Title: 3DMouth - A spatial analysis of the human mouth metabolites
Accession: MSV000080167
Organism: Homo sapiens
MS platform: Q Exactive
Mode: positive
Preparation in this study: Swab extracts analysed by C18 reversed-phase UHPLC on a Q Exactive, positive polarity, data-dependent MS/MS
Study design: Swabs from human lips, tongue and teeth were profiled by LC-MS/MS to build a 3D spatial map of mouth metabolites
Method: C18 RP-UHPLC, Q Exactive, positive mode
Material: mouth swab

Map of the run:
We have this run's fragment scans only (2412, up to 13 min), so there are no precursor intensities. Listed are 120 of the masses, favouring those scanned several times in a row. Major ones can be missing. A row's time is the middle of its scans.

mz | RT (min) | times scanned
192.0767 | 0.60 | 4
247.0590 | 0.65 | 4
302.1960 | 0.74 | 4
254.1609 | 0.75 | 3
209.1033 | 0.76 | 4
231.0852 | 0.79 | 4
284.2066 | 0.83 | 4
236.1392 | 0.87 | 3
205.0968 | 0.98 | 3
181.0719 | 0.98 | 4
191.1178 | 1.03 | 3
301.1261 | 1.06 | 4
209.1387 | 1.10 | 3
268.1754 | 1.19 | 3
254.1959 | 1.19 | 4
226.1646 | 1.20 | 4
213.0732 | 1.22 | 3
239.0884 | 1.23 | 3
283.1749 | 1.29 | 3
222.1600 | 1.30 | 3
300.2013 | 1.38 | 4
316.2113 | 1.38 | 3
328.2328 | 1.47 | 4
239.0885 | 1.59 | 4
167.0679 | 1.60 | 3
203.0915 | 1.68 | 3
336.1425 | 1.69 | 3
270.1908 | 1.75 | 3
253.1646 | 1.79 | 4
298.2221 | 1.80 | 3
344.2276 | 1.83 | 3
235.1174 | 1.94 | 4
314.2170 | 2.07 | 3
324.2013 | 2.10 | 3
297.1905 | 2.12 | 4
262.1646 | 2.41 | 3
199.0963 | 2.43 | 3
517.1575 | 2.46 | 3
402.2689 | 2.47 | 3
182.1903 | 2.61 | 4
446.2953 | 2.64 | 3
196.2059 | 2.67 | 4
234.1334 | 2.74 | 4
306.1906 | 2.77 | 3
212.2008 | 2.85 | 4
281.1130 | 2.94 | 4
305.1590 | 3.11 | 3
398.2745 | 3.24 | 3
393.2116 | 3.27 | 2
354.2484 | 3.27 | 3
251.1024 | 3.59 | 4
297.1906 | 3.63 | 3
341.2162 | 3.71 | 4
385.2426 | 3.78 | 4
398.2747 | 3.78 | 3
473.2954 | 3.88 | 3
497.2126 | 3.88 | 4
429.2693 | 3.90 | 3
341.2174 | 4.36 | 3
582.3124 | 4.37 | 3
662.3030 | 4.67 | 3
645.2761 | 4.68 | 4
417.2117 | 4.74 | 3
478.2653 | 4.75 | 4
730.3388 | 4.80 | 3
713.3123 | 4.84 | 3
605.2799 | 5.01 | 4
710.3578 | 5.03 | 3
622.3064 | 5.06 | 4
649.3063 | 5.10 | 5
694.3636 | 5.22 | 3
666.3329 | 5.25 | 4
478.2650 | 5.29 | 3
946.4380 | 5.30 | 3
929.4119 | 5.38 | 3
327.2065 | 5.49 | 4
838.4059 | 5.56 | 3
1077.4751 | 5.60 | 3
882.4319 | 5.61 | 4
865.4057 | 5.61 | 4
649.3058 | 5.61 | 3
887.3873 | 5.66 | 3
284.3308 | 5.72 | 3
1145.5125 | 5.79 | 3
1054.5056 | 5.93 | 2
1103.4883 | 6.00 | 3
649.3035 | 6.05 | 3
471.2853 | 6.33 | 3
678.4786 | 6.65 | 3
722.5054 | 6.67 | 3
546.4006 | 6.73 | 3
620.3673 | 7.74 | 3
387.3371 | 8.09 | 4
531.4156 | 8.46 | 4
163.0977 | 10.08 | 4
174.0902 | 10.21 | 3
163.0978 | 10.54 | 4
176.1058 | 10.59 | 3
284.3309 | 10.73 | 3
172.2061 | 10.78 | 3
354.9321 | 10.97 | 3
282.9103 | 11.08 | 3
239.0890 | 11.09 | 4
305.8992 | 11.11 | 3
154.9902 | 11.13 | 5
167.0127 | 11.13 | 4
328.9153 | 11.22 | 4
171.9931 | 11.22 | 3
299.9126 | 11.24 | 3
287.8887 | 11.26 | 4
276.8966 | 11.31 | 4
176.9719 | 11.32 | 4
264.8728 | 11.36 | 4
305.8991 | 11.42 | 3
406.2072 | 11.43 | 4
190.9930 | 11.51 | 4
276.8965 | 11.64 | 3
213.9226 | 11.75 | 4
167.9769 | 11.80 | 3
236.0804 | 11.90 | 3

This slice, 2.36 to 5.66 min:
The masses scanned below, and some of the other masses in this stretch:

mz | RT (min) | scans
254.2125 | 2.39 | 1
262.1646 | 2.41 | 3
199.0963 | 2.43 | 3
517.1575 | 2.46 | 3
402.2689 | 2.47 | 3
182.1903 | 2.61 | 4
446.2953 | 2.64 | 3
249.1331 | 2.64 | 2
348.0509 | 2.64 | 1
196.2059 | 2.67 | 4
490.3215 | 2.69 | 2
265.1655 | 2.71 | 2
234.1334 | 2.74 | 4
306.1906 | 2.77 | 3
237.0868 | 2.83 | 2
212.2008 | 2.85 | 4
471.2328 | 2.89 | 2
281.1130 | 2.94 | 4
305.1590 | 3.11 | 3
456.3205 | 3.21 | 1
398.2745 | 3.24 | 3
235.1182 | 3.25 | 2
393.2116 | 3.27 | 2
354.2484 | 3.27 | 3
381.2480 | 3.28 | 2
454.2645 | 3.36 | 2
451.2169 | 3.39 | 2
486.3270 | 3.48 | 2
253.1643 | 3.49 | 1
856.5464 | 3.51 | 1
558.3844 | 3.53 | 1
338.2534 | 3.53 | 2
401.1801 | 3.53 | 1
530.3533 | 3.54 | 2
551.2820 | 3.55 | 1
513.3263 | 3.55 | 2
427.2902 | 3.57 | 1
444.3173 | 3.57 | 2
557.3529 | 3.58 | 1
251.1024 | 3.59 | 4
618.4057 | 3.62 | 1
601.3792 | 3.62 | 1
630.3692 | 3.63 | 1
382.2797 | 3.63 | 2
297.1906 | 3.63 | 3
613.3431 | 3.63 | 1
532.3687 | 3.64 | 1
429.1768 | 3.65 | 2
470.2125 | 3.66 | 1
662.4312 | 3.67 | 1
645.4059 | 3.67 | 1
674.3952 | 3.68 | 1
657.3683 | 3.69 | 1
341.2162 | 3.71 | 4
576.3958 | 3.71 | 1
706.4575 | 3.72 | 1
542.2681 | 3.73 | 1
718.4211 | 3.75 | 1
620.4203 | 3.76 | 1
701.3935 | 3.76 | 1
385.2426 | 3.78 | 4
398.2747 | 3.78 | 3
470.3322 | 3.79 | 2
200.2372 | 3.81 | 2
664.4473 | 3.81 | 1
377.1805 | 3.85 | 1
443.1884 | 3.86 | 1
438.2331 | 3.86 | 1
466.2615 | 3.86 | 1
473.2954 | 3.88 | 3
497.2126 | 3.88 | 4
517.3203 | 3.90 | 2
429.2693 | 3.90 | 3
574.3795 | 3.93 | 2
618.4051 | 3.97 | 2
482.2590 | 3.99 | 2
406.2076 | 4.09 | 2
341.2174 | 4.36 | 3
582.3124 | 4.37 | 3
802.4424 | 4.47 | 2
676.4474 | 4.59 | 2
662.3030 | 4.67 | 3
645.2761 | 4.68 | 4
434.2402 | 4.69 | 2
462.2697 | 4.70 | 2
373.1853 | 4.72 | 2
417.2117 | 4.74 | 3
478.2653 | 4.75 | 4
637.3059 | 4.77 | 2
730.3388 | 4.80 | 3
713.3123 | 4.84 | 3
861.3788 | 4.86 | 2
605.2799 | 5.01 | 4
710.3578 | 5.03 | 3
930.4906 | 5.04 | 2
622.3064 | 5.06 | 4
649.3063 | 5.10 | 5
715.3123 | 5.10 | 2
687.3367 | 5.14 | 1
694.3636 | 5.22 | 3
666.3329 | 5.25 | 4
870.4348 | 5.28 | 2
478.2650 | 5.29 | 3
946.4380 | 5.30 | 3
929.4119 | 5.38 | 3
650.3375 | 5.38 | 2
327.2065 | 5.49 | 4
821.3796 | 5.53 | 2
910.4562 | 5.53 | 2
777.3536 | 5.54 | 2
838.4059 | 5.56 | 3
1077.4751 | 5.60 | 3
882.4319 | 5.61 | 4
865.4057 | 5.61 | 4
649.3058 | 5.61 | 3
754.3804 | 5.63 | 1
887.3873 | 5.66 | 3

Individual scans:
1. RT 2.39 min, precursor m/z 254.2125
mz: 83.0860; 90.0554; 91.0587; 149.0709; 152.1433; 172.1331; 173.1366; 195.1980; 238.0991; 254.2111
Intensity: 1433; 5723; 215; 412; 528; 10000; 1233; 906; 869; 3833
Ion formula probably C15H28NO2+. Confidence 0.55.
Peaks:
- 254.2111: C15H28NO2+ precursor
- 172.1331: C9H18NO2+ (loss of C6H10)
- 152.1433: C10H18N+ (loss of C5H10O2)
- 90.0554: C3H8NO2+ (loss of C12H20)
- 83.0860: C6H11+ (loss of C9H17NO2)

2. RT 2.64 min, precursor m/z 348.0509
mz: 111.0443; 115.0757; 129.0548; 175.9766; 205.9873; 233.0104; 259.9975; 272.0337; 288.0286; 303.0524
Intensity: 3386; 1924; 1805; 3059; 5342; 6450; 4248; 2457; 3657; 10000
Ranked ion formulas (unconfirmed): C11H14N3O8S+, score 0.13.

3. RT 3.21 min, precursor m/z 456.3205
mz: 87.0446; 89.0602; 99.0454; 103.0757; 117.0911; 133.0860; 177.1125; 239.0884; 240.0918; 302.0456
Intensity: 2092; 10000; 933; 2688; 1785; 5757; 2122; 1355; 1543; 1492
Ion formula probably C21H46NO9+. Confidence 0.67.
Peaks:
- 177.1125: C8H17O4+
- 117.0911: C6H13O2+
- 103.0757: C5H11O2+
- 99.0454: C5H7O2+
- 89.0602: C4H9O2+
- 87.0446: C4H7O2+

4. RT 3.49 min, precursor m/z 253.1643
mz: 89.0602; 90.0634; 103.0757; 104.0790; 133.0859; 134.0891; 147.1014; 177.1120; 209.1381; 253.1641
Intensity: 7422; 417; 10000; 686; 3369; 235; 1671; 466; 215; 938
[M+H]+ of C11H24O6; probably 2,5,8,11,14-Pentaoxahexadecan-16-ol, COCCOCCOCCOCCOCCO or a near isomer. Confidence 0.84. Class: Organooxygen compounds.
Peaks:
- 253.1641: C11H25O6+ precursor
- 177.1120: C8H17O4+ (loss of C3H8O2)
- 147.1014: C7H15O3+ (loss of C4H10O3)
- 103.0757: C5H11O2+ (loss of C6H14O4)
- 89.0602: C4H9O2+ (loss of C7H16O4)
Structure candidates for C11H24O6 [M+H]+, most likely first:
- 2,5,8,11,14-Pentaoxahexadecan-16-ol, COCCOCCOCCOCCOCCO (48%)
- none of these (52%)

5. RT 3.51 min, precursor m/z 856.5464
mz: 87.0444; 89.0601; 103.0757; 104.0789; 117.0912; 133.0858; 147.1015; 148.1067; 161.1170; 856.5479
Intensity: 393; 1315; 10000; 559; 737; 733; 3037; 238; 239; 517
Tentatively COCCOCCOCCOCCOCCOCCOCCOCCOCCOCCOCCOCCOCCOCCOCCOCCOCCOCCOC (C38H78O19, [M+NH4]+). Confidence 0.66. Class: Organooxygen compounds.
Peaks:
- 856.5479: C38H82NO19+ precursor
- 147.1015: C7H15O3+
- 117.0912: C6H13O2+
- 103.0757: C5H11O2+
- 89.0601: C4H9O2+
Structure candidates for C38H78O19 [M+NH4]+, most likely first:
- COCCOCCOCCOCCOCCOCCOCCOCCOCCOCCOCCOCCOCCOCCOCCOCCOCCOCCOC (66%)
- none of these (34%)

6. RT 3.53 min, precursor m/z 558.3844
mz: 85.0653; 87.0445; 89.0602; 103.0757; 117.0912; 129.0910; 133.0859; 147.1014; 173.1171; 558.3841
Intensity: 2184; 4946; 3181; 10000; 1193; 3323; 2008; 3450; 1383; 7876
Ion C26H56NO11+, likely [M+NH4]+ of C26H52O11; structure open. Confidence 0.83.
Peaks:
- 558.3841: C26H56NO11+ precursor
- 173.1171: C9H17O3+
- 147.1014: C7H15O3+
- 129.0910: C7H13O2+
- 117.0912: C6H13O2+
- 103.0757: C5H11O2+
- 89.0602: C4H9O2+
- 87.0445: C4H7O2+
- 85.0653: C5H9O+
Structure candidates, most likely first:
- COCCOCCOCCOCCOCCOCCOCCOCCOCCCCC(=O)OC(C)(C)C as [M+NH4]+ (in silico) (8%)
- CCCNCCOCCOCCOCCOCCOCCOCCOCCOCCOCCOCCOC as [M+H]+ (7%)
- COCCOCCOCCOCCOCCOCCOCCOCCOC(C)C(=O)OC(C)CC(C)C as [M+NH4]+ (3%)
- none of these (82%)

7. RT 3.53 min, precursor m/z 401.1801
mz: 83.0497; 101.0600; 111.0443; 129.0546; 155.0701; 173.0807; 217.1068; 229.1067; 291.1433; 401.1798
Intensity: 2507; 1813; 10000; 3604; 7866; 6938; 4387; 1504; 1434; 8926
Likely magnesium adduct ion: MgC13H33N2O8S+. Confidence 0.63.

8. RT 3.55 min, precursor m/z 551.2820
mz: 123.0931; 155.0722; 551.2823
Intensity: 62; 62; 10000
Ion formula C24H48KO11+; adduct and structure open. Another ion of the same compound would help confirm this.

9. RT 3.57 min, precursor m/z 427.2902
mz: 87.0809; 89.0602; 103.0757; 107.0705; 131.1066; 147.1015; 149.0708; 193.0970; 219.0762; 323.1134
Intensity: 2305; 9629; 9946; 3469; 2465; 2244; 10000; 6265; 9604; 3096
Ion formula probably C20H43O9+. Some main peaks are unassigned, so the spectrum may be mixed.

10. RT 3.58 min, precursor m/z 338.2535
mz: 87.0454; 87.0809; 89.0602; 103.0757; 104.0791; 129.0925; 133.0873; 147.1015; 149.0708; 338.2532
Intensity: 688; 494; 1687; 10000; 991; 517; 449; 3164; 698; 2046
Ion formula probably C16H36NO6+. Confidence 0.57.
Peaks:
- 338.2532: C16H36NO6+ precursor
- 147.1015: C7H15O3+ (loss of C9H21NO3)
- 129.0925: C7H13O2+
- 103.0757: C5H11O2+
- 89.0602: C4H9O2+
- 87.0809: C5H11O+
- 87.0454: C4H7O2+

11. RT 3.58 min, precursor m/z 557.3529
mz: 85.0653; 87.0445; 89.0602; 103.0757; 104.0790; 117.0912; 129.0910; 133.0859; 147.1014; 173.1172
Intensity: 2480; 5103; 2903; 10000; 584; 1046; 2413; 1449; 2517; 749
Tentatively C=CCOCCOCCOCCOCCOCCOCCOCCOCCOCCOCCOCCOC (C26H52O12, [M+H]+). Confidence 0.61. Class: Organooxygen compounds.
Peaks:
- 173.1172: C9H17O3+
- 147.1014: C7H15O3+
- 129.0910: C7H13O2+
- 117.0912: C6H13O2+
- 103.0757: C5H11O2+
- 89.0602: C4H9O2+
- 87.0445: C4H7O2+
- 85.0653: C5H9O+
Structure candidates for C26H52O12 [M+H]+, most likely first:
- C=CCOCCOCCOCCOCCOCCOCCOCCOCCOCCOCCOCCOC (61%)
- COCCOCCOCCOCCOCCOCCOCCOCCOCCOCCOC1CCCCO1 (6%)
- C=COCCCOCCOCCOCCOCCOCCOCCOCCOCCOCCOCCOC (3%)
- none of these (30%)

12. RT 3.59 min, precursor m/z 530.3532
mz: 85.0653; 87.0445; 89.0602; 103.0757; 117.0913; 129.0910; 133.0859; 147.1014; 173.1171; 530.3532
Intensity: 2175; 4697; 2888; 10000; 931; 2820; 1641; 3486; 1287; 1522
Tentatively C=CCOCCOCCOCCOCCOCCOCCOCCOCCOCCOCCOC (C24H48O11, [M+NH4]+). Confidence 0.53. Class: Organooxygen compounds.
Peaks:
- 530.3532: C24H52NO11+ precursor
- 173.1171: C9H17O3+
- 147.1014: C7H15O3+
- 129.0910: C7H13O2+
- 117.0913: C6H13O2+
- 103.0757: C5H11O2+
- 89.0602: C4H9O2+
- 87.0445: C4H7O2+
- 85.0653: C5H9O+
Structure candidates for C24H48O11 [M+NH4]+, most likely first:
- C=CCOCCOCCOCCOCCOCCOCCOCCOCCOCCOCCOC (53%)
- C=COCCCOCCOCCOCCOCCOCCOCCOCCOCCOCCOC (3%)
- none of these (44%)

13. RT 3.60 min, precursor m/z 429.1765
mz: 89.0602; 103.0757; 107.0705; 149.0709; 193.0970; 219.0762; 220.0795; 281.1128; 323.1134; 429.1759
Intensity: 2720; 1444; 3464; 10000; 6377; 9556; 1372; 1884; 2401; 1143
Ion formula probably C21H25N4O6+. Confidence 0.56.
Peaks:
- 429.1759: C21H25N4O6+ precursor
- 323.1134: C17H15N4O3+ (loss of C4H10O3)
- 281.1128: C13H17N2O5+ (loss of C8H8N2O)
- 219.0762: C11H11N2O3+
- 193.0970: C10H13N2O2+
- 149.0709: C8H9N2O+
- 107.0705: C4H11O3+
- 103.0757: C5H11O2+
Structure candidates for C21H24N4O6 [M+H]+, most likely first:
- Cc1ccc(NC(=O)Nc2ccc(C)c(NC(=O)OCCOCCO)c2)cc1N=C=O (in silico) (14%)
- none of these (86%)

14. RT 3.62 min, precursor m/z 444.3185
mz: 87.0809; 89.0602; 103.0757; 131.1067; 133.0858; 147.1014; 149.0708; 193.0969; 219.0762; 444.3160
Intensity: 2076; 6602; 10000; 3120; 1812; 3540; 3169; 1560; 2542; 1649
Ion C20H46NO9+, likely [M+NH4]+ of C20H42O9; structure open. Confidence 0.99. Class: Organooxygen compounds.
Peaks:
- 444.3160: C20H46NO9+ precursor
- 147.1014: C7H15O3+
- 131.1067: C7H15O2+
- 103.0757: C5H11O2+
- 89.0602: C4H9O2+
- 87.0809: C5H11O+
Structure candidates for C20H42O9 [M+NH4]+, most likely first:
- CCCOCCOCCOCCOCCOCCOCCOCCOCCOC (13%)
- COCCOCCOCCOCCOCCOCCOCCOCCOC(C)C (7%)
- none of these (80%)

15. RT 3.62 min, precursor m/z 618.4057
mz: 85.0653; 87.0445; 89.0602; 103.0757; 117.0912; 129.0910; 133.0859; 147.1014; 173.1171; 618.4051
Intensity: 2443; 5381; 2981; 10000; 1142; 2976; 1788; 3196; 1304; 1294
Tentatively C=CCOCCOCCOCCOCCOCCOCCOCCOCCOCCOCCOCCOCCOC (C28H56O13, [M+NH4]+). Confidence 0.58. Class: Organooxygen compounds.
Peaks:
- 618.4051: C28H60NO13+ precursor
- 173.1171: C9H17O3+
- 147.1014: C7H15O3+
- 129.0910: C7H13O2+
- 117.0912: C6H13O2+
- 103.0757: C5H11O2+
- 89.0602: C4H9O2+
- 87.0445: C4H7O2+
- 85.0653: C5H9O+
Structure candidates for C28H56O13 [M+NH4]+, most likely first:
- C=CCOCCOCCOCCOCCOCCOCCOCCOCCOCCOCCOCCOCCOC (58%)
- COCCOCCOCCOCCOCCOCCOCCOCCOCCOCCOCCOC1CCCCO1 (5%)
- C=COCCCOCCOCCOCCOCCOCCOCCOCCOCCOCCOCCOCCOC (3%)
- none of these (34%)

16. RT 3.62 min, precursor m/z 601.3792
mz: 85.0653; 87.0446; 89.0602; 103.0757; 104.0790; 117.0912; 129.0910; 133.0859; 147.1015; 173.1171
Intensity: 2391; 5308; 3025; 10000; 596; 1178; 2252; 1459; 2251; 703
Elutes with scan 15, and the two masses fit one molecule, C28H56O13, as [M+NH4]+ there and [M+H]+ here. So this ion is probably C28H57O13+.
Peaks:
- 173.1171: C9H17O3+
- 147.1015: C7H15O3+
- 129.0910: C7H13O2+
- 117.0912: C6H13O2+
- 103.0757: C5H11O2+
- 89.0602: C4H9O2+
- 87.0446: C4H7O2+
- 85.0653: C5H9O+

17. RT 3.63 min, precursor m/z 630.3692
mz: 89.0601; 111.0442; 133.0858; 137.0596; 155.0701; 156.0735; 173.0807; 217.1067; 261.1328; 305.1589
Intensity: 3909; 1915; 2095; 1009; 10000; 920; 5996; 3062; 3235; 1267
Ion C28H56NO14+, likely [M+NH4]+ of C28H52O14; structure open. Confidence 0.92.
Peaks:
- 305.1589: C14H25O7+
- 261.1328: C12H21O6+
- 217.1067: C10H17O5+
- 137.0596: C8H9O2+
- 111.0442: C6H7O2+
- 89.0601: C4H9O2+

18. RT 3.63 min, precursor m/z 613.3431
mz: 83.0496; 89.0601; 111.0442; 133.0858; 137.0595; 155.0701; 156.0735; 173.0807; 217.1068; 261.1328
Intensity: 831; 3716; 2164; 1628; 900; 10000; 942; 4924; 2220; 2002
Comes out with scan 17, and together they fit one molecule, C28H52O14, as [M+NH4]+ there and [M+H]+ here. So this ion is probably C28H53O14+.
Peaks:
- 261.1328: C12H21O6+
- 217.1068: C10H17O5+
- 137.0595: C8H9O2+
- 111.0442: C6H7O2+
- 89.0601: C4H9O2+
- 83.0496: C5H7O+

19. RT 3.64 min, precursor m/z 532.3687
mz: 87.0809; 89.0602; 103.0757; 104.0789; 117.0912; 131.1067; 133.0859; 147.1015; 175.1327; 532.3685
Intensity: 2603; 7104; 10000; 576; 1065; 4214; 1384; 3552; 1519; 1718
Ion C24H54NO11+, likely [M+NH4]+ of C24H50O11; structure open. Confidence 1.00. Class: Organooxygen compounds.
Peaks:
- 532.3685: C24H54NO11+ precursor
- 175.1327: C9H19O3+
- 147.1015: C7H15O3+
- 131.1067: C7H15O2+
- 117.0912: C6H13O2+
- 103.0757: C5H11O2+
- 89.0602: C4H9O2+
- 87.0809: C5H11O+

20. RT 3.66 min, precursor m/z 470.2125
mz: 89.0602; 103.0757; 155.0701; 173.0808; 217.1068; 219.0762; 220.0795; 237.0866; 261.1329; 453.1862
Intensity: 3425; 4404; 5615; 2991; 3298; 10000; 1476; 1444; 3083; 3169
Mass differences fit NH3 to 453.1862. Ranked ion formulas (unconfirmed): C21H32N3O9+, score 0.74; C25H32N3O4S+, score 0.11. Under C21H32N3O9+: fragment formulas: 453.1862 C21H29N2O9+, 261.1329 C12H21O6+, 237.0866 C11H13N2O4+, 219.0762 C11H11N2O3+, 217.1068 C10H17O5+, 103.0757 C5H11O2+, 89.0602 C4H9O2+.

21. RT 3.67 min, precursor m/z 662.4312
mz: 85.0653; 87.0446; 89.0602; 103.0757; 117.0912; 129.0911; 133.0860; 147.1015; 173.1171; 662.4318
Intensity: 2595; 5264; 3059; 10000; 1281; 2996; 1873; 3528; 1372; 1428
Ion C30H64NO14+, likely [M+NH4]+ of C30H60O14; structure open. Confidence 0.97. Class: Organooxygen compounds.
Peaks:
- 662.4318: C30H64NO14+ precursor
- 173.1171: C9H17O3+
- 147.1015: C7H15O3+
- 129.0911: C7H13O2+
- 117.0912: C6H13O2+
- 103.0757: C5H11O2+
- 89.0602: C4H9O2+
- 87.0446: C4H7O2+
- 85.0653: C5H9O+

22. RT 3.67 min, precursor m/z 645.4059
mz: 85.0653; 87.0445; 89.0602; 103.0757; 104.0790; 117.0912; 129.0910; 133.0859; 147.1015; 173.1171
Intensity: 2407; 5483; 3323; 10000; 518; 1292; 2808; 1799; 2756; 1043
Comes out with scan 21, and the two masses fit one molecule, C30H60O14, as [M+NH4]+ there and [M+H]+ here. The ion is then C30H61O14+.
Peaks:
- 173.1171: C9H17O3+
- 147.1015: C7H15O3+
- 129.0910: C7H13O2+
- 117.0912: C6H13O2+
- 103.0757: C5H11O2+
- 89.0602: C4H9O2+
- 87.0445: C4H7O2+
- 85.0653: C5H9O+

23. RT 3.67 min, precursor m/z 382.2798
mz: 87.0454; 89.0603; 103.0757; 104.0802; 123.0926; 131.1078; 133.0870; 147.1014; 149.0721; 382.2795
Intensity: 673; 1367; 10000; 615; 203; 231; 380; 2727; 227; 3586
Ion formula C18H40NO7+; adduct and structure open. Confidence 0.92. Class: Organooxygen compounds.
Peaks:
- 382.2795: C18H40NO7+ precursor
- 147.1014: C7H15O3+
- 103.0757: C5H11O2+
- 89.0603: C4H9O2+
- 87.0454: C4H7O2+
Structure candidates for C18H36O7 [M+NH4]+, most likely first:
- C=CCCCOCCOCCOCCOCCOCCOCCOC (17%)
- none of these (83%)

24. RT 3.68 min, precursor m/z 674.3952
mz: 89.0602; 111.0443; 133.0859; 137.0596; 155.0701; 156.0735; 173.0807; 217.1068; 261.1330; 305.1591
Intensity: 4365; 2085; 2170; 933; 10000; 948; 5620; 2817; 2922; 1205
Ion C30H60NO15+, likely [M+NH4]+ of C30H56O15; structure open. Confidence 0.93.
Peaks:
- 305.1591: C14H25O7+
- 261.1330: C12H21O6+
- 217.1068: C10H17O5+
- 137.0596: C8H9O2+
- 111.0443: C6H7O2+
- 89.0602: C4H9O2+

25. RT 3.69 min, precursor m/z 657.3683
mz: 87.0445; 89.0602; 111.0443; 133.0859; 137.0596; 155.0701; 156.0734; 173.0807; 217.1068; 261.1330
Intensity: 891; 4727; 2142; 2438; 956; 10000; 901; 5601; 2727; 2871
Elutes with scan 24, and the two masses fit one molecule, C30H56O15, as [M+NH4]+ there and [M+H]+ here. So this ion is probably C30H57O15+.
Peaks:
- 261.1330: C12H21O6+
- 217.1068: C10H17O5+
- 137.0596: C8H9O2+
- 111.0443: C6H7O2+
- 89.0602: C4H9O2+
- 87.0445: C4H7O2+

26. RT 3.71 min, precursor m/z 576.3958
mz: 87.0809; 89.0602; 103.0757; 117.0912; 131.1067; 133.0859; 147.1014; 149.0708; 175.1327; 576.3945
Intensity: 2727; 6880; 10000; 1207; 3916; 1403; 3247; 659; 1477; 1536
Ion C26H58NO12+, likely [M+NH4]+ of C26H54O12; structure open. Confidence 1.00. Class: Organooxygen compounds.
Peaks:
- 576.3945: C26H58NO12+ precursor
- 175.1327: C9H19O3+
- 147.1014: C7H15O3+
- 131.1067: C7H15O2+
- 117.0912: C6H13O2+
- 103.0757: C5H11O2+
- 89.0602: C4H9O2+
- 87.0809: C5H11O+
Structure candidates for C26H54O12 [M+NH4]+, most likely first:
- COCCOCCOCCOCCOCCOCCOCCOCCOCCOCCOCCOC(C)C (7%)
- CCCOCCOCCOCCOCCOCCOCCOCCOCCOCCOCCOCCOC (7%)
- none of these (86%)

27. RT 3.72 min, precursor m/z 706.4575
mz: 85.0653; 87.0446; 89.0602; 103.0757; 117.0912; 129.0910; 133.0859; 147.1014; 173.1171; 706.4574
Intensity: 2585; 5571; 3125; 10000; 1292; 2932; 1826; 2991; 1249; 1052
Ion formula probably C32H68NO15+. Confidence 0.78.
Peaks:
- 706.4574: C32H68NO15+ precursor
- 173.1171: C9H17O3+
- 147.1014: C7H15O3+
- 129.0910: C7H13O2+
- 117.0912: C6H13O2+
- 103.0757: C5H11O2+
- 89.0602: C4H9O2+
- 87.0446: C4H7O2+
- 85.0653: C5H9O+

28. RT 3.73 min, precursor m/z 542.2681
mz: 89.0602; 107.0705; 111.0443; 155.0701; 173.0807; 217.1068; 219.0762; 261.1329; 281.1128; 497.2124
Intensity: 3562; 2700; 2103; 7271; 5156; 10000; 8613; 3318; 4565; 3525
Mass differences fit C2H7N to 497.2124. Small ions: 107.0705 C4H11O3+, 89.0602 C4H9O2+.

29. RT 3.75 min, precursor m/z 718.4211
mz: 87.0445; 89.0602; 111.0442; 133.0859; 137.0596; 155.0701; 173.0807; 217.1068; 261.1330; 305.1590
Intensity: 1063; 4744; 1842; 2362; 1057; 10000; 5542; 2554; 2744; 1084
Ion C32H64NO16+, likely [M+NH4]+ of C32H60O16; structure open. Confidence 0.85.
Peaks:
- 305.1590: C14H25O7+
- 261.1330: C12H21O6+
- 217.1068: C10H17O5+
- 137.0596: C8H9O2+
- 111.0442: C6H7O2+
- 89.0602: C4H9O2+
- 87.0445: C4H7O2+

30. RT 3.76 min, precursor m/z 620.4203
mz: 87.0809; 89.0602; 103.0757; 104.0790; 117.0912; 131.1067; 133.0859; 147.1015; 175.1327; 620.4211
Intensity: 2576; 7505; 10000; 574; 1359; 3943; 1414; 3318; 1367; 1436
Ion C28H62NO13+, likely [M+NH4]+ of C28H58O13; structure open. Confidence 1.00. Class: Organooxygen compounds.
Peaks:
- 620.4211: C28H62NO13+ precursor
- 175.1327: C9H19O3+
- 147.1015: C7H15O3+
- 131.1067: C7H15O2+
- 117.0912: C6H13O2+
- 103.0757: C5H11O2+
- 89.0602: C4H9O2+
- 87.0809: C5H11O+

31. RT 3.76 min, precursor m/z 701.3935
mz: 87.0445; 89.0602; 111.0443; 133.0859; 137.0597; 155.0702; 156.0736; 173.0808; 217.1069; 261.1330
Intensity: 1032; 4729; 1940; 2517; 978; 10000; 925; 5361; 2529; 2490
Appears at about the same time as scan 29, and together they fit one molecule, C32H60O16, as [M+NH4]+ there and [M+H]+ here. That would make the ion C32H61O16+.
Peaks:
- 261.1330: C12H21O6+
- 217.1069: C10H17O5+
- 137.0597: C8H9O2+
- 111.0443: C6H7O2+
- 89.0602: C4H9O2+
- 87.0445: C4H7O2+

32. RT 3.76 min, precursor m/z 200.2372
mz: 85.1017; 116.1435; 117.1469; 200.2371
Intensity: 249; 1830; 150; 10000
Ion formula C13H30N+; adduct and structure open. Confidence 1.00. Class: Organonitrogen compounds. Possibly formed in the source.
Peaks:
- 200.2371: C13H30N+ precursor
- 116.1435: C7H18N+ (loss of C6H12)
- 85.1017: C6H13+ (loss of C7H17N)

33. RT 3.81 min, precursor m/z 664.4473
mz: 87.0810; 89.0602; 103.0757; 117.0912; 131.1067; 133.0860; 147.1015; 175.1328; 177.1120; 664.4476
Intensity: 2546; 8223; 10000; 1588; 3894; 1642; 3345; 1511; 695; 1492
Ion C30H66NO14+, likely [M+NH4]+ of C30H62O14; structure open. Confidence 0.99.
Peaks:
- 664.4476: C30H66NO14+ precursor
- 177.1120: C8H17O4+
- 175.1328: C9H19O3+
- 147.1015: C7H15O3+
- 131.1067: C7H15O2+
- 117.0912: C6H13O2+
- 103.0757: C5H11O2+
- 89.0602: C4H9O2+
- 87.0810: C5H11O+

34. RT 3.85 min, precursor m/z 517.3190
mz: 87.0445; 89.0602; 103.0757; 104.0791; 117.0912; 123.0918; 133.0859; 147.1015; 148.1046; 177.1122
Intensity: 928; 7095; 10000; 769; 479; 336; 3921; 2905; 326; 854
Ion formula C23H49O12+; adduct and structure open. Confidence 0.99. Class: Organooxygen compounds.
Peaks:
- 177.1122: C8H17O4+
- 147.1015: C7H15O3+
- 117.0912: C6H13O2+
- 103.0757: C5H11O2+
- 89.0602: C4H9O2+
- 87.0445: C4H7O2+

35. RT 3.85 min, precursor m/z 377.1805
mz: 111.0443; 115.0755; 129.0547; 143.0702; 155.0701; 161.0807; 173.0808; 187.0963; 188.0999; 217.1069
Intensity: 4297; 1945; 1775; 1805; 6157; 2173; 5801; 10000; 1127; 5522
Ion C17H29O9+, likely [M+H]+ of C17H28O9; structure open. Confidence 0.93. Class: Carboxylic acids and derivatives.
Peaks:
- 217.1069: C10H17O5+ (loss of C7H12O4)
- 187.0963: C9H15O4+ (loss of C8H14O5)
- 161.0807: C7H13O4+
- 143.0702: C7H11O3+
- 129.0547: C6H9O3+
- 115.0755: C6H11O2+
- 111.0443: C6H7O2+

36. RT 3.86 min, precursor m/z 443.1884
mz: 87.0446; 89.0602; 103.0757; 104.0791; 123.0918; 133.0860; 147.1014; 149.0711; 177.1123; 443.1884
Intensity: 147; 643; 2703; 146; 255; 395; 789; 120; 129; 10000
Ion C19H32NaO10+, likely [M+Na]+ of C19H32O10; structure open. Confidence 0.93. Class: Carboxylic acids and derivatives. Another ion of the same compound would help confirm this.
Peaks:
- 443.1884: C19H32NaO10+ precursor
- 177.1123: C8H17O4+
- 147.1014: C7H15O3+
- 103.0757: C5H11O2+
- 89.0602: C4H9O2+
- 87.0446: C4H7O2+

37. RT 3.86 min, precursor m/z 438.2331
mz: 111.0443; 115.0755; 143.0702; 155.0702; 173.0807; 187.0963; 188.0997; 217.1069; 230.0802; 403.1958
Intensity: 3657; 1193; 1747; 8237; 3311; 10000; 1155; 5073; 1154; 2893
Comes out with scan 36, and the two masses fit one molecule, C19H32O10, as [M+Na]+ there and [M+NH4]+ here. The ion is then C19H36NO10+.
Peaks:
- 403.1958: C19H31O9+ (loss of H2O + NH3)
- 230.0802: C13H12NO3+
- 217.1069: C10H17O5+
- 187.0963: C9H15O4+
- 143.0702: C7H11O3+
- 115.0755: C6H11O2+
- 111.0443: C6H7O2+

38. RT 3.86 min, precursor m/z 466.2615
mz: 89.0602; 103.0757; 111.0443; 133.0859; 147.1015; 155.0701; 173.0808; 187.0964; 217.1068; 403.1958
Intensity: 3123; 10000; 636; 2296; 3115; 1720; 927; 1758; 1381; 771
Ion formula C19H41NNaO10+; adduct and structure open. Another ion of the same compound would help confirm this. Confidence 0.90.
Peaks:
- 187.0964: C9H15O4+
- 147.1015: C7H15O3+
- 111.0443: C6H7O2+
- 103.0757: C5H11O2+
- 89.0602: C4H9O2+

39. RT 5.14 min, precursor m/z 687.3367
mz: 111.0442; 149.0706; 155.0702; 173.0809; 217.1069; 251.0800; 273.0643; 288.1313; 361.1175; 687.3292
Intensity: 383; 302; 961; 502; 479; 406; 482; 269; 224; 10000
Unknown.

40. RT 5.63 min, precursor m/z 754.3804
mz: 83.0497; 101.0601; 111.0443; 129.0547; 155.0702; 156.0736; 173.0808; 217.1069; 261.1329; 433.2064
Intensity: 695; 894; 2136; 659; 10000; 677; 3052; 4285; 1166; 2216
Ion C34H60NO17+, likely [M+NH4]+ of C34H56O17; structure open. Confidence 0.83.
Peaks:
- 433.2064: C20H33O10+
- 261.1329: C12H21O6+
- 217.1069: C10H17O5+
- 129.0547: C6H9O3+
- 111.0443: C6H7O2+
- 101.0601: C5H9O2+
- 83.0497: C5H7O+

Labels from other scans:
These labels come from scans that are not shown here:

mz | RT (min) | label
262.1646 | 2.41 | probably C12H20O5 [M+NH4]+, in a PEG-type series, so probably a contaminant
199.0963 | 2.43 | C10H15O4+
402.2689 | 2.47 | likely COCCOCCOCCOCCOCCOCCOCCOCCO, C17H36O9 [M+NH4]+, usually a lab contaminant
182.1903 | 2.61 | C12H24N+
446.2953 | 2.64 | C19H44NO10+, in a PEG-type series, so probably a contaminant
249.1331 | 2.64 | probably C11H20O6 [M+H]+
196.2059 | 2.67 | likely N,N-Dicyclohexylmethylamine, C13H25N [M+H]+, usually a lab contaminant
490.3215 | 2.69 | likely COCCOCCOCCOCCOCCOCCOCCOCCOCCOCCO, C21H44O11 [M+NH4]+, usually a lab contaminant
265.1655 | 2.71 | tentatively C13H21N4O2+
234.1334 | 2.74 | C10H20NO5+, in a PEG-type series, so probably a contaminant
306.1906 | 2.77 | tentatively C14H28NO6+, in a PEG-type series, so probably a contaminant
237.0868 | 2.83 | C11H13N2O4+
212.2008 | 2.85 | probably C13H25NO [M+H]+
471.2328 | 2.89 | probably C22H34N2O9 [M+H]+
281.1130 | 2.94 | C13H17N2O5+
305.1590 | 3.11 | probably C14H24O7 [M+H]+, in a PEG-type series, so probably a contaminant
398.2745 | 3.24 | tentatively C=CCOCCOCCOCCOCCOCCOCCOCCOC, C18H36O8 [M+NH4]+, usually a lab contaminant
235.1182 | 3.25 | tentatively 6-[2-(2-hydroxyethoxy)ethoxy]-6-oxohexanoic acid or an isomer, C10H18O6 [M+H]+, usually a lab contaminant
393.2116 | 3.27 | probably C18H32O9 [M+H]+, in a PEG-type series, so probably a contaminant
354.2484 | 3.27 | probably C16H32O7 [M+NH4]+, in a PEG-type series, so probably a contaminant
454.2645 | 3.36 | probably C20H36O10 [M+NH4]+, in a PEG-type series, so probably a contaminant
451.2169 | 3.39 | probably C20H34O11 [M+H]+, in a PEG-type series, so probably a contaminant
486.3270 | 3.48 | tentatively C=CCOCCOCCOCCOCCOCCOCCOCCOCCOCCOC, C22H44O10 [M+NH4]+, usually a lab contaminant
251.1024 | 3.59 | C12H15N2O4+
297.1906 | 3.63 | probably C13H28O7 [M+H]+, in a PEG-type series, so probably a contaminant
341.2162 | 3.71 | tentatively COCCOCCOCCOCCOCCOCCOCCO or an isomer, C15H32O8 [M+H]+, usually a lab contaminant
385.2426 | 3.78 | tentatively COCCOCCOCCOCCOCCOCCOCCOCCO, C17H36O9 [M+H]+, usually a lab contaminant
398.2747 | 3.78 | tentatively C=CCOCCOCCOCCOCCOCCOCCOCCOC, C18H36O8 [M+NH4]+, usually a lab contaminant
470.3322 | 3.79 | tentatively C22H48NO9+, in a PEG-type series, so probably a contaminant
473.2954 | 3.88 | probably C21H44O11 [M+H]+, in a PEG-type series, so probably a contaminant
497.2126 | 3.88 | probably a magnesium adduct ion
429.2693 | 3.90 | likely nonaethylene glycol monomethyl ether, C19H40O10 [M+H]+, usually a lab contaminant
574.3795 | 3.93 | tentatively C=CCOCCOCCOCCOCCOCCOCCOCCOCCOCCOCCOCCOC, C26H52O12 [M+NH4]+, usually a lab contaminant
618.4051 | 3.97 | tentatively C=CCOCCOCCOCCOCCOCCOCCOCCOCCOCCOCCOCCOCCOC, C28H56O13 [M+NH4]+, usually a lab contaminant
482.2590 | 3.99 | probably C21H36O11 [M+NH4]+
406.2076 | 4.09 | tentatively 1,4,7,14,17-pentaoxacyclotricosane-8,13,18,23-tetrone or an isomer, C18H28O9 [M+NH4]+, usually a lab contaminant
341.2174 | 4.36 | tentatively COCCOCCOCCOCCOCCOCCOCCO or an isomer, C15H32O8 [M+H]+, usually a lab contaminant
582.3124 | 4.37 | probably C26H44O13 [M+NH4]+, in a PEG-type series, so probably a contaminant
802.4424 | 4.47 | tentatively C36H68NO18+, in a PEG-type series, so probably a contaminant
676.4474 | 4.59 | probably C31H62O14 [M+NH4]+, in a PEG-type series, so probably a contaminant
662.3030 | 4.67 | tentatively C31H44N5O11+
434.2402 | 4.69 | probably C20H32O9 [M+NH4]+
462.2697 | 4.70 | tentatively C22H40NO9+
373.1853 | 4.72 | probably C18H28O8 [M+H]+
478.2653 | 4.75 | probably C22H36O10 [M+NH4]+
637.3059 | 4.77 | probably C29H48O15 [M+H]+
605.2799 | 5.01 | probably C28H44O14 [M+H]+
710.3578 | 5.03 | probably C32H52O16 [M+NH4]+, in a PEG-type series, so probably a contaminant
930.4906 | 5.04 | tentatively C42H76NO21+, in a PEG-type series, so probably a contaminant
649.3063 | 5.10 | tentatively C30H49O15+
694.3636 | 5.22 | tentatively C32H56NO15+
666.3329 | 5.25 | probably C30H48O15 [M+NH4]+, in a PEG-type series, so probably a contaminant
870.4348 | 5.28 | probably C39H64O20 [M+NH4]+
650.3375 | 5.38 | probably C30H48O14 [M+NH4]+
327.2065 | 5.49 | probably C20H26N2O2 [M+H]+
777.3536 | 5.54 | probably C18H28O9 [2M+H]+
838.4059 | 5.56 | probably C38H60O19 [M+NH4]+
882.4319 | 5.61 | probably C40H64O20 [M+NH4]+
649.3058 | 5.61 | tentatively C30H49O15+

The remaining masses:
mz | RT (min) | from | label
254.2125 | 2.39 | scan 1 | tentatively C15H28NO2+
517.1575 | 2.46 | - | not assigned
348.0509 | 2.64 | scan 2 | not assigned
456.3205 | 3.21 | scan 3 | tentatively C21H46NO9+
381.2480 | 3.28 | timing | probably [M+H]+ of the molecule that gives 398.2745 (tentatively C=CCOCCOCCOCCOCCOCCOCCOCCOC), usually a lab contaminant
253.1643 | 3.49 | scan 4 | likely 2,5,8,11,14-Pentaoxahexadecan-16-ol or an isomer, C11H24O6 [M+H]+, usually a lab contaminant
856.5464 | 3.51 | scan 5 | tentatively COCCOCCOCCOCCOCCOCCOCCOCCOCCOCCOCCOCCOCCOCCOCCOCCOCCOCCOC, C38H78O19 [M+NH4]+, usually a lab contaminant
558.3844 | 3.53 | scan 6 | probably C26H52O11 [M+NH4]+, in a PEG-type series, so probably a contaminant
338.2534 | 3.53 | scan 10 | tentatively C16H36NO6+, in a PEG-type series, so probably a contaminant
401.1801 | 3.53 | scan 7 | probably a magnesium adduct ion
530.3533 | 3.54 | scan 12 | tentatively C=CCOCCOCCOCCOCCOCCOCCOCCOCCOCCOCCOC, C24H48O11 [M+NH4]+, usually a lab contaminant
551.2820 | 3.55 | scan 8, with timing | probably [M+K]+ of the molecule that gives 530.3533 (tentatively C=CCOCCOCCOCCOCCOCCOCCOCCOCCOCCOCCOC), usually a lab contaminant
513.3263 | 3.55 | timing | probably [M+H]+ of the molecule that gives 530.3533 (tentatively C=CCOCCOCCOCCOCCOCCOCCOCCOCCOCCOCCOC), usually a lab contaminant
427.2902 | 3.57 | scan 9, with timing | probably [M+H]+ of the molecule that gives 444.3173 (C20H42O9), in a PEG-type series, so probably a contaminant
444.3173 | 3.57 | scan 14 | probably C20H42O9 [M+NH4]+, in a PEG-type series, so probably a contaminant
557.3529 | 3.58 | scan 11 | tentatively C=CCOCCOCCOCCOCCOCCOCCOCCOCCOCCOCCOCCOC, C26H52O12 [M+H]+, usually a lab contaminant
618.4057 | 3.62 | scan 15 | tentatively C=CCOCCOCCOCCOCCOCCOCCOCCOCCOCCOCCOCCOCCOC, C28H56O13 [M+NH4]+, usually a lab contaminant
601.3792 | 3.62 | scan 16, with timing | probably [M+H]+ of the molecule that gives 618.4057 (tentatively C=CCOCCOCCOCCOCCOCCOCCOCCOCCOCCOCCOCCOCCOC), usually a lab contaminant
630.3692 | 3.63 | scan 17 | probably C28H52O14 [M+NH4]+, in a PEG-type series, so probably a contaminant
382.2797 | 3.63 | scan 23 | C18H40NO7+, in a PEG-type series, so probably a contaminant
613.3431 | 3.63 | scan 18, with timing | probably [M+H]+ of the molecule that gives 630.3692 (C28H52O14), in a PEG-type series, so probably a contaminant
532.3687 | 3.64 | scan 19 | probably C24H50O11 [M+NH4]+, in a PEG-type series, so probably a contaminant
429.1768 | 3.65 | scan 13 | tentatively C21H25N4O6+
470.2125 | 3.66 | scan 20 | not assigned
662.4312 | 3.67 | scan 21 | probably C30H60O14 [M+NH4]+, in a PEG-type series, so probably a contaminant
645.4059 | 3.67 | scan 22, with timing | probably [M+H]+ of the molecule that gives 662.4312 (C30H60O14), in a PEG-type series, so probably a contaminant
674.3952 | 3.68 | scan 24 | probably C30H56O15 [M+NH4]+, in a PEG-type series, so probably a contaminant
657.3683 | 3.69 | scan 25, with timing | probably [M+H]+ of the molecule that gives 674.3952 (C30H56O15), in a PEG-type series, so probably a contaminant
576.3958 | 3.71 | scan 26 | probably C26H54O12 [M+NH4]+, in a PEG-type series, so probably a contaminant
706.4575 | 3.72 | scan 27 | tentatively C32H68NO15+, in a PEG-type series, so probably a contaminant
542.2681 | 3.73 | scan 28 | not assigned
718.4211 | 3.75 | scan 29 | probably C32H60O16 [M+NH4]+, in a PEG-type series, so probably a contaminant
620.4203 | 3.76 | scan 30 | probably C28H58O13 [M+NH4]+, in a PEG-type series, so probably a contaminant
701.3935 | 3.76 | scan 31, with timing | probably [M+H]+ of the molecule that gives 718.4211 (C32H60O16), in a PEG-type series, so probably a contaminant
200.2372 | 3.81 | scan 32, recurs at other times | C13H30N+ (perhaps background, or a peak's tail)
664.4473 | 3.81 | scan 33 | probably C30H62O14 [M+NH4]+, in a PEG-type series, so probably a contaminant
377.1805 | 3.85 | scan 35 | probably C17H28O9 [M+H]+
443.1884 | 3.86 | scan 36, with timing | probably [M+Na]+ of the molecule that gives 438.2331 (C19H32O10)
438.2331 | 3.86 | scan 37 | probably C19H32O10 [M+NH4]+
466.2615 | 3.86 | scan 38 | probably C19H41NNaO10+
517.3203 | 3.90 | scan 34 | C23H49O12+, in a PEG-type series, so probably a contaminant
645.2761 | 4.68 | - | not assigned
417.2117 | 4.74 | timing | probably [M+H]+ of the molecule that gives 434.2402 (C20H32O9)
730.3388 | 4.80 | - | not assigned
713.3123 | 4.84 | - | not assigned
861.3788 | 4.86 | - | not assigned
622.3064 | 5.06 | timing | probably [M+NH4]+ of the molecule that gives 605.2799 (C28H44O14)
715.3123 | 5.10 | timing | probably [M+Na]+ of the molecule that gives 710.3578 (C32H52O16), in a PEG-type series, so probably a contaminant
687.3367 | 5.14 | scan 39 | not assigned
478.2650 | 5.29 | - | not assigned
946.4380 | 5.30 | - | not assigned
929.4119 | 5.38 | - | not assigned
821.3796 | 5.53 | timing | probably [M+H]+ of the molecule that gives 838.4059 (C38H60O19)
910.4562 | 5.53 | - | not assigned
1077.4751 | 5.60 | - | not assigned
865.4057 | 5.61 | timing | probably [M+H]+ of the molecule that gives 882.4319 (C40H64O20)
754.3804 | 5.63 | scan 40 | probably C34H56O17 [M+NH4]+
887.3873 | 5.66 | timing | probably [M+Na]+ of the molecule that gives 882.4319 (C40H64O20)

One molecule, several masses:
- At 3.24 min, 2 masses probably come from one molecule, tentatively C=CCOCCOCCOCCOCCOCCOCCOCCOC (C18H36O8), usually a lab contaminant: 398.2745 [M+NH4]+ and 381.2480 [M+H]+.
- At 3.54 min, 3 masses probably come from one molecule, tentatively C=CCOCCOCCOCCOCCOCCOCCOCCOCCOCCOCCOC (C24H48O11), usually a lab contaminant: 530.3533 [M+NH4]+, 513.3263 [M+H]+ and 551.2820 [M+K]+.
- At 3.57 min, 2 masses probably come from one molecule, C20H42O9, in a PEG-type series, so probably a contaminant: 444.3173 [M+NH4]+ and 427.2902 [M+H]+.
- At 3.62 min, 2 masses probably come from one molecule, tentatively C=CCOCCOCCOCCOCCOCCOCCOCCOCCOCCOCCOCCOCCOC (C28H56O13), usually a lab contaminant: 618.4057 [M+NH4]+ and 601.3792 [M+H]+.
- At 3.63 min, 2 masses probably come from one molecule, C28H52O14, in a PEG-type series, so probably a contaminant: 630.3692 [M+NH4]+ and 613.3431 [M+H]+.
- At 3.67 min, 2 masses probably come from one molecule, C30H60O14, in a PEG-type series, so probably a contaminant: 662.4312 [M+NH4]+ and 645.4059 [M+H]+.
- At 3.68 min, 2 masses probably come from one molecule, C30H56O15, in a PEG-type series, so probably a contaminant: 674.3952 [M+NH4]+ and 657.3683 [M+H]+.
- At 3.75 min, 2 masses probably come from one molecule, C32H60O16, in a PEG-type series, so probably a contaminant: 718.4211 [M+NH4]+ and 701.3935 [M+H]+.
- At 3.86 min, 2 masses probably come from one molecule, C19H32O10: 438.2331 [M+NH4]+ and 443.1884 [M+Na]+.
- At 4.69 min, 2 masses probably come from one molecule, C20H32O9: 434.2402 [M+NH4]+ and 417.2117 [M+H]+.
- At 5.01 min, 2 masses probably come from one molecule, C28H44O14: 605.2799 [M+H]+ and 622.3064 [M+NH4]+.
- At 5.03 min, 2 masses probably come from one molecule, C32H52O16, in a PEG-type series, so probably a contaminant: 710.3578 [M+NH4]+ and 715.3123 [M+Na]+.
- At 5.56 min, 2 masses probably come from one molecule, C38H60O19: 838.4059 [M+NH4]+ and 821.3796 [M+H]+.
- At 5.61 min, 3 masses probably come from one molecule, C40H64O20: 882.4319 [M+NH4]+, 865.4057 [M+H]+ and 887.3873 [M+Na]+.